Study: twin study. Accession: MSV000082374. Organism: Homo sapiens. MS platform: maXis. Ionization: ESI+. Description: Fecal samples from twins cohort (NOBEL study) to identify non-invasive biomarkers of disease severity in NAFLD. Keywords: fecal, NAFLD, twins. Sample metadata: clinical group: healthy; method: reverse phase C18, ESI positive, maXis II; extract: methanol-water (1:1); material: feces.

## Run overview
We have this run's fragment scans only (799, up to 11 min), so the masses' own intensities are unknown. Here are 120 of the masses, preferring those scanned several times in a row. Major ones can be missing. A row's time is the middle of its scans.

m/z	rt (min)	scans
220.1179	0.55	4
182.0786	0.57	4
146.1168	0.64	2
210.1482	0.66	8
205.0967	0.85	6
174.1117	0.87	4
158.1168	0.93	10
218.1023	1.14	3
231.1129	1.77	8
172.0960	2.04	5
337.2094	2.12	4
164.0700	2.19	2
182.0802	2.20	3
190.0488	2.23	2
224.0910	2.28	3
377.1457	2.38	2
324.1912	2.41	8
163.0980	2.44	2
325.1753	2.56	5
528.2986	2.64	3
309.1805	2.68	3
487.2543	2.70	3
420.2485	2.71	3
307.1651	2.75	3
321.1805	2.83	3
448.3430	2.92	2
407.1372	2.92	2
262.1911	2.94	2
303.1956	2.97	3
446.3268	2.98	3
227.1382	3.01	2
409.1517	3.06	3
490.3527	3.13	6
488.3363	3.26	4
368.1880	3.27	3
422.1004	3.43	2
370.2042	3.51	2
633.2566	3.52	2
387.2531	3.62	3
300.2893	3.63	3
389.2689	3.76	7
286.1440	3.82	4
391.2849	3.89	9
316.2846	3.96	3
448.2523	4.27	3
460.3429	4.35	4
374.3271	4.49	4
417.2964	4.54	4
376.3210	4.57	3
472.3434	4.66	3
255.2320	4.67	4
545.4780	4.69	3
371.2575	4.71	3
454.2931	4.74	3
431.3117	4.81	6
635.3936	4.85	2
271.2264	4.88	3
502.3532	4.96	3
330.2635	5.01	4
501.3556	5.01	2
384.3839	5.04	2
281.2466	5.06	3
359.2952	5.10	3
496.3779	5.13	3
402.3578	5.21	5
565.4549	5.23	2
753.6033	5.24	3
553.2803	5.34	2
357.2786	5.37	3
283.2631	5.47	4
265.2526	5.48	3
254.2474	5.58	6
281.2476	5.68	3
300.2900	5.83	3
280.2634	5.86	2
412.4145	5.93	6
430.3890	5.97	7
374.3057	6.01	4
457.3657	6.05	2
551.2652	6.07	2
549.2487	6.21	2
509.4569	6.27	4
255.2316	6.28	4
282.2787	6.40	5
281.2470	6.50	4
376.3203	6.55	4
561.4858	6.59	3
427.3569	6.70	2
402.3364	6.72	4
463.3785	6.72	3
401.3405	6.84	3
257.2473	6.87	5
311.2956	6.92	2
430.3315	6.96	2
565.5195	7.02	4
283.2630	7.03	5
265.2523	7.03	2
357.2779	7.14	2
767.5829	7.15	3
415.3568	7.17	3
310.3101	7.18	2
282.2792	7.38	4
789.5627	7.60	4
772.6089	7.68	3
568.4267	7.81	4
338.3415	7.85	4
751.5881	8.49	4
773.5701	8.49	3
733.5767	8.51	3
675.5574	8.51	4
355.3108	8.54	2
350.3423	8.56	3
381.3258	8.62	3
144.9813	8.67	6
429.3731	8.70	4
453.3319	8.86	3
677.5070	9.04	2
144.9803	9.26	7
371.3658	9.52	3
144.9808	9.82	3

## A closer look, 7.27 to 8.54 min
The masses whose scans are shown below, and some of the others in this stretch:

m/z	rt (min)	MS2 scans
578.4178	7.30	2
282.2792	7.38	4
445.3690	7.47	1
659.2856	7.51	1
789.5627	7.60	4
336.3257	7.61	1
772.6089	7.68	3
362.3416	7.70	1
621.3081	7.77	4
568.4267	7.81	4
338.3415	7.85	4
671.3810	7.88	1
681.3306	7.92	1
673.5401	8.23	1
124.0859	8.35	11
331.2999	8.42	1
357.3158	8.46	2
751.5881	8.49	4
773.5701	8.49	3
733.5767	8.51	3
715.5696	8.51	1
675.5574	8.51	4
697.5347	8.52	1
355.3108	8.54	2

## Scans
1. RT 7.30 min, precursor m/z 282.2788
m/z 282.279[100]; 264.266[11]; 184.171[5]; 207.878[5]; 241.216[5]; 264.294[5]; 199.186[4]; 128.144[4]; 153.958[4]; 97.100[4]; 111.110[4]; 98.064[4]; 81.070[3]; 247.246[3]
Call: Best ion formula, uncertain: C18H36NO+.

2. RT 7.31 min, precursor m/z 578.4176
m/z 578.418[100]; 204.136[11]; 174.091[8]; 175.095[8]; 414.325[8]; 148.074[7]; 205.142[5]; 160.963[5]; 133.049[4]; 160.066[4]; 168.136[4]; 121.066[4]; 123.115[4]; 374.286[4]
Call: Formula: undetermined. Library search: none.

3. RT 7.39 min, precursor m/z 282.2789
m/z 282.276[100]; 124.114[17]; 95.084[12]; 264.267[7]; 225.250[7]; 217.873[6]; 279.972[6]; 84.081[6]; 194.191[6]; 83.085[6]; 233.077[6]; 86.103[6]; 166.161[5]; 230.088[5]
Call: Likely formula C18H35NO ([M+H]+, ion C18H36NO+).

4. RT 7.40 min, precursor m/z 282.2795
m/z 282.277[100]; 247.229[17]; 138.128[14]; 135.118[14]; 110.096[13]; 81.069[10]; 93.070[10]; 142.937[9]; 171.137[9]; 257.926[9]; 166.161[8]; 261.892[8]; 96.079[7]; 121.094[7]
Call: Ion formula C18H36NO+; adduct and structure open. This scan alone may not settle the call.

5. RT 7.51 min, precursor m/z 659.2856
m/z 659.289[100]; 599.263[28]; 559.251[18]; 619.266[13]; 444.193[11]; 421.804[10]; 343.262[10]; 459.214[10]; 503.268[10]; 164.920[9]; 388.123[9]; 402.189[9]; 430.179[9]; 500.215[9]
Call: Mass differences fit C2H4O2 to 599.263. Formula: undetermined. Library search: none.

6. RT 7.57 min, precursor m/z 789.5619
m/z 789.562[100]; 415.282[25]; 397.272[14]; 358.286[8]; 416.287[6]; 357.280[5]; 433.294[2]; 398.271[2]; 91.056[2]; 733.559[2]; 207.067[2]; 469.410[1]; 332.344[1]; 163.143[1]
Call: Best ion formula, uncertain: C48H78NaO7+.
Peak formulas, by exact mass:
  789.562 precursor
  433.294 C26H41O5+
  415.282 C26H39O4+
  397.272 C26H37O3+
  358.286 C24H38O2+•
Ranked candidates for C48H78O7 [M+Na]+:
  CC(CCC(=O)OC1CCC2(C)C(C1)CC(O)C1C2CCC2(C)C(C(C)CCC(=O)O)CCC12)C1CCC2C3C(O)CC4CC(O)CCC4(C)C3CCC12C 7%
  CC(CCC(=O)O)C1CCC2C3C(O)CC4CC(OC(=O)CCC(C)C5CCC6C7CCC8CC(O)CCC8(C)C7CC(O)C56C)CCC4(C)C3CCC12C 5%
  CC(CCC(=O)OC1CCC2(C)C(CCC3C2CC(O)C2(C)C(C(C)CCC(=O)O)CCC32)C1)C1CCC2C3CCC4CC(O)CCC4(C)C3CC(O)C12C 5%
  CC(CCC(=O)OC1CC2C(CCC3CC(O)CCC32C)C2CCC(C(C)CCC(=O)O)C12C)C1CCC2C3CCC4CC(O)CCC4(C)C3CC(O)C12C 5%
  something else 78%

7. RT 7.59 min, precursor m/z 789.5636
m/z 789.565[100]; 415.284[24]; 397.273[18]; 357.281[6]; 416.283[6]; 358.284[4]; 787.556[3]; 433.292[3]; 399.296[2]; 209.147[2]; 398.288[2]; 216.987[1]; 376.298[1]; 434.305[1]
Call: Best ion formula, uncertain: C48H78NaO7+.
Peak formulas, by exact mass:
  789.565 precursor
  415.284 C26H39O4+
  397.273 C26H37O3+

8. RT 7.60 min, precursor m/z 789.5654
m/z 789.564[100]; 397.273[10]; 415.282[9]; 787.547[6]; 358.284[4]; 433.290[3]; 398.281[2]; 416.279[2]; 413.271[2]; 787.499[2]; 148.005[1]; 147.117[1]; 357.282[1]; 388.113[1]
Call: Best ion formula, uncertain: C48H78NaO7+. This scan alone may not settle the call.
Peak formulas, by exact mass:
  789.564 precursor
  433.290 C24H42NaO5+
  415.282 C26H39O4+
  398.281 C26H38O3+•
  397.273 C26H37O3+
Ranked candidates for C48H78O7 [M+Na]+:
  CC(CCC(=O)O)C1CCC2C3C(O)CC4CC(OC(=O)CCC(C)C5CCC6C7CCC8CC(O)CCC8(C)C7CC(O)C56C)CCC4(C)C3CCC12C 3%
  CC(CCC(=O)OC1CCC2(C)C(C1)CC(O)C1C2CCC2(C)C(C(C)CCC(=O)O)CCC12)C1CCC2C3C(O)CC4CC(O)CCC4(C)C3CCC12C 3%
  CC(CCC(=O)OC1CCC2(C)C(CCC3C2CC(O)C2(C)C(C(C)CCC(=O)O)CCC32)C1)C1CCC2C3CCC4CC(O)CCC4(C)C3CC(O)C12C 3%
  CC(CCC(=O)OC1CC2C(CCC3CC(O)CCC32C)C2CCC(C(C)CCC(=O)O)C12C)C1CCC2C3CCC4CC(O)CCC4(C)C3CC(O)C12C 3%
  something else 88%

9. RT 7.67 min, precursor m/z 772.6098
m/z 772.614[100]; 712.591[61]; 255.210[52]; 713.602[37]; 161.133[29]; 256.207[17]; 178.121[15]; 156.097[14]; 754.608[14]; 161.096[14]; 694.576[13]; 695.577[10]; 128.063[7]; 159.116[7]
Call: Fragments with one fitting formula: 159.116 C12H15+. Formula: undetermined. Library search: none.

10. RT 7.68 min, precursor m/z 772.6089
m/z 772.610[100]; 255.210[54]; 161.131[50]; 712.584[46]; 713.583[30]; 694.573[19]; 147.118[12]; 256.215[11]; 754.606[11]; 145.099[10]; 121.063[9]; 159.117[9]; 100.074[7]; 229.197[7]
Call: Mass differences fit C2H4O2 to 712.584. Fragments with one fitting formula: 161.131 C12H17+. Formula: undetermined. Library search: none.

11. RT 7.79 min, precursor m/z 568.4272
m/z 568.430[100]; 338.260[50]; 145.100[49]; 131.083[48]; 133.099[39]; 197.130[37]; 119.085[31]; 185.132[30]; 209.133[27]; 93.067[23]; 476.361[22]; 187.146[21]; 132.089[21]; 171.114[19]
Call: Fragments with one fitting formula: 145.100 C11H13+, 119.085 C9H11+. Formula: undetermined. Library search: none.

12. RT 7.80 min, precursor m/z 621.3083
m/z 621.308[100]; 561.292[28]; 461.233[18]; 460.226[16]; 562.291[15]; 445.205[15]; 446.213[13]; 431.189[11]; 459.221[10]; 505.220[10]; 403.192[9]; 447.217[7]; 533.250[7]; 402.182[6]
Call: Best ion formula, uncertain: C37H41N4O5+. This scan alone may not settle the call.
Peak formulas, by exact mass:
  621.308 precursor
  533.250 C33H33N4O3+
  505.220 C31H29N4O3+
  460.226 C32H30NO2+
  402.182 C29H24NO+
Ranked candidates for C37H40N4O5 [M+H]+:
  C=Cc1c(C)c2cc3nc(c4c5[nH]c(cc6nc(cc1[nH]2)C(C)=C6CC)c(C)c5C(=C)C4(O)C(=O)OC)C(CCC(=O)OCC)C3 24%
  something else 76%

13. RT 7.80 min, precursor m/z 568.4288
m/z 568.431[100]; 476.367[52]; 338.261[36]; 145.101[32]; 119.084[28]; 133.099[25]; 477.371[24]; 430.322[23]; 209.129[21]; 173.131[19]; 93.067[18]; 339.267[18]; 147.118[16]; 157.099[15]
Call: Fragments with one fitting formula: 173.131 C13H17+, 145.101 C11H13+. Formula: undetermined. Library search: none.

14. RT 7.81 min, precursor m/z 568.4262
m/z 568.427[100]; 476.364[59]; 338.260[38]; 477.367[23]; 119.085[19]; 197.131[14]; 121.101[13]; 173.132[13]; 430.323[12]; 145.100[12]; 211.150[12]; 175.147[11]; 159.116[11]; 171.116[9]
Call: Fragments with one fitting formula: 173.132 C13H17+, 171.116 C13H15+, 159.116 C12H15+, 145.100 C11H13+, 121.101 C9H13+, 119.085 C9H11+. Formula: undetermined. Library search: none.

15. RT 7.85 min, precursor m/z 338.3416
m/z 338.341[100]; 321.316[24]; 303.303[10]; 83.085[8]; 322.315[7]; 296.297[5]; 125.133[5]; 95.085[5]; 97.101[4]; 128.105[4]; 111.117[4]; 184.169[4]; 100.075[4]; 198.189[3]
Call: Ion formula C22H44NO+; adduct and structure open. This scan alone may not settle the call.
Peak formulas, by exact mass:
  338.341 precursor
  303.303 C22H39+
  184.169 C11H22NO+
  128.105 C7H14NO+
  111.117 C8H15+
  100.075 C5H10NO+
  97.101 C7H13+
  95.085 C7H11+
  83.085 C6H11+

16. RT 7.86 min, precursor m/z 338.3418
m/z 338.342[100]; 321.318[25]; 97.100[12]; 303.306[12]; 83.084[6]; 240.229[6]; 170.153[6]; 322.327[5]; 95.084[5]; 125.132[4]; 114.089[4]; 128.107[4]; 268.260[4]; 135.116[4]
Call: Ion formula C22H44NO+; adduct and structure open. This scan alone may not settle the call.

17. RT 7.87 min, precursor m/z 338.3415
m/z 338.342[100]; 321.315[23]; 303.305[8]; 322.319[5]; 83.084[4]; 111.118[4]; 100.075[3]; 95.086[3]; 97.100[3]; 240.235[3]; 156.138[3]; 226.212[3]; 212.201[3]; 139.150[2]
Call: Tentatively the lipid FA 22:1 amide (C22H43NO, [M+H]+). This scan alone may not settle the call.
Peak formulas, by exact mass:
  338.342 precursor
  321.315 C22H41O+
  212.201 C13H26NO+
  156.138 C9H18NO+
  100.075 C5H10NO+
  95.086 C7H11+
  83.084 C6H11+

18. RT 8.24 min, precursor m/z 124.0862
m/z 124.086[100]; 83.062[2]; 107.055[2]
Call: Ion formula C6H10N3+; adduct and structure open. This scan alone may not settle the call.

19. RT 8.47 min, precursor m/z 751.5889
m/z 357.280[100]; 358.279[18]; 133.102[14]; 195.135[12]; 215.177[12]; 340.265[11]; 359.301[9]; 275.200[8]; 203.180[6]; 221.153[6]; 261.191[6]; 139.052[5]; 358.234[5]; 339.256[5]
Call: Best ion formula, uncertain: C48H79O6+. This scan alone may not settle the call.

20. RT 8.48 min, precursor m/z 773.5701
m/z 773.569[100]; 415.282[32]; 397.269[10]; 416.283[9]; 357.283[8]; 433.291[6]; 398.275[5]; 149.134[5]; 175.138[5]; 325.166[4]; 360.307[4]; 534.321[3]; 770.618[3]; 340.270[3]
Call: Tentatively CC(CCC(=O)O)C1CCC2C3CCC4CC(OC(=O)CCC(C)C5CCC6C7CCC8CC(O)CCC8(C)C7CC(O)C56C)CCC4(C)C3CCC12C or a related isomer (C48H78O6, [M+Na]+). This ion alone may not settle the call.
Peak formulas, by exact mass:
  773.569 precursor
  415.282 C26H39O4+
  398.275 C24H39NaO3+•
  397.269 C24H38NaO3+

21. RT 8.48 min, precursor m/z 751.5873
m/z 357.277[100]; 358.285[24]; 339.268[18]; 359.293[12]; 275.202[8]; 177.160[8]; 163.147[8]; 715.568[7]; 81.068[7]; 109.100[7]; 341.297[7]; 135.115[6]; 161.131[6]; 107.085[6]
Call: Comes out with scan 20, and the two masses fit one molecule, C48H78O6, as [M+Na]+ there and [M+H]+ here. So this ion is probably C48H79O6+.
Peak formulas, by exact mass:
  359.293 C24H39O2+
  358.285 C24H38O2+•
  357.277 C24H37O2+
  163.147 C12H19+
  161.131 C12H17+
  135.115 C10H15+
  109.100 C8H13+
  107.085 C8H11+
Ranked candidates for C48H78O6 [M+H]+:
  CC(CCC(=O)O)C1CCC2C3CCC4CC(OC(=O)CCC(C)C5CCC6C7CC(O)C8CC(O)CCC8(C)C7CCC56C)CCC4(C)C3CCC12C 12%
  CC(CCC(=O)OC1CCC2(C)C(CCC3C2CC(O)C2(C)C(C(C)CCC(=O)O)CCC32)C1)C1CCC2C3CCC4CC(O)CCC4(C)C3CCC12C 9%
  CC(CCC(=O)O)C1CCC2C3CCC4CC(OC(=O)CCC(C)C5CCC6C7CCC8CC(O)CCC8(C)C7CC(O)C56C)CCC4(C)C3CCC12C 8%
  CC(CCC(=O)OC1CCC2(C)C(C1)CC(O)C1C2CCC2(C)C(C(C)CCC(=O)O)CCC12)C1CCC2C3CCC4CC(O)CCC4(C)C3CCC12C (in silico) 6%
  CC(CCC(=O)O)C1CCC2C3CCC4CC(OC(=O)CCC(C)C5CCC6C7C(O)CC8CC(O)CCC8(C)C7CCC56C)CCC4(C)C3CCC12C 5%
  something else 60%

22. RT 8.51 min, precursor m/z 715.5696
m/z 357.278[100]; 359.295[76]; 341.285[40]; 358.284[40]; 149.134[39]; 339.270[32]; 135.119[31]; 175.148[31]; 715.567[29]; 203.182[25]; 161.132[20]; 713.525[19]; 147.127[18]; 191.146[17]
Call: Best ion formula, uncertain: C44H76NO6+. What was isolated is the M+1 isotope of that ion.

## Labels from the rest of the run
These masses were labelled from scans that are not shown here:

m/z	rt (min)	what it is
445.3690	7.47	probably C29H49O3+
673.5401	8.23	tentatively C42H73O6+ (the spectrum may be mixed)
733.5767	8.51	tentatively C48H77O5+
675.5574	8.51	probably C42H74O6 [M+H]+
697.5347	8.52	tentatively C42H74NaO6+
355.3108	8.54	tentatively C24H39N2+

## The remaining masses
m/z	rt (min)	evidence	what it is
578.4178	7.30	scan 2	not assigned
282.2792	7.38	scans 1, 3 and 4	probably C18H35NO [M+H]+
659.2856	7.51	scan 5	not assigned
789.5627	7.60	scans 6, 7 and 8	tentatively C48H78NaO7+
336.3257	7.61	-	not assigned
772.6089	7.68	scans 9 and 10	not assigned
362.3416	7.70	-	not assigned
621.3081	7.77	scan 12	tentatively C37H41N4O5+
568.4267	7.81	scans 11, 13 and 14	not assigned
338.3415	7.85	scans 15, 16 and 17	tentatively FA 22:1 amide, C22H43NO [M+H]+, usually a lab contaminant
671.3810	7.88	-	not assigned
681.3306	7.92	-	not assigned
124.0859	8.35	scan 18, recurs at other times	probably C6H10N3+ (perhaps background, or a peak's tail)
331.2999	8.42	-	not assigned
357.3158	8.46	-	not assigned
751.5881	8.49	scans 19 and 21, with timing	probably [M+H]+ of the molecule that gives 773.5701 (C48H78O6)
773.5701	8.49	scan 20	tentatively CC(CCC(=O)O)C1CCC2C3CCC4CC(OC(=O)CCC(C)C5CCC6C7CCC8CC(O)CCC8(C)C7CC(O)C56C)CCC4(C)C3CCC12C or an isomer, C48H78O6 [M+Na]+
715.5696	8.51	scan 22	perhaps an isotope peak of C44H76NO6+

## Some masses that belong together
- At 8.49 min, 2 masses probably come from one molecule, tentatively CC(CCC(=O)O)C1CCC2C3CCC4CC(OC(=O)CCC(C)C5CCC6C7CCC8CC(O)CCC8(C)C7CC(O)C56C)CCC4(C)C3CCC12C or an isomer (C48H78O6): 773.5701 [M+Na]+ and 751.5881 [M+H]+.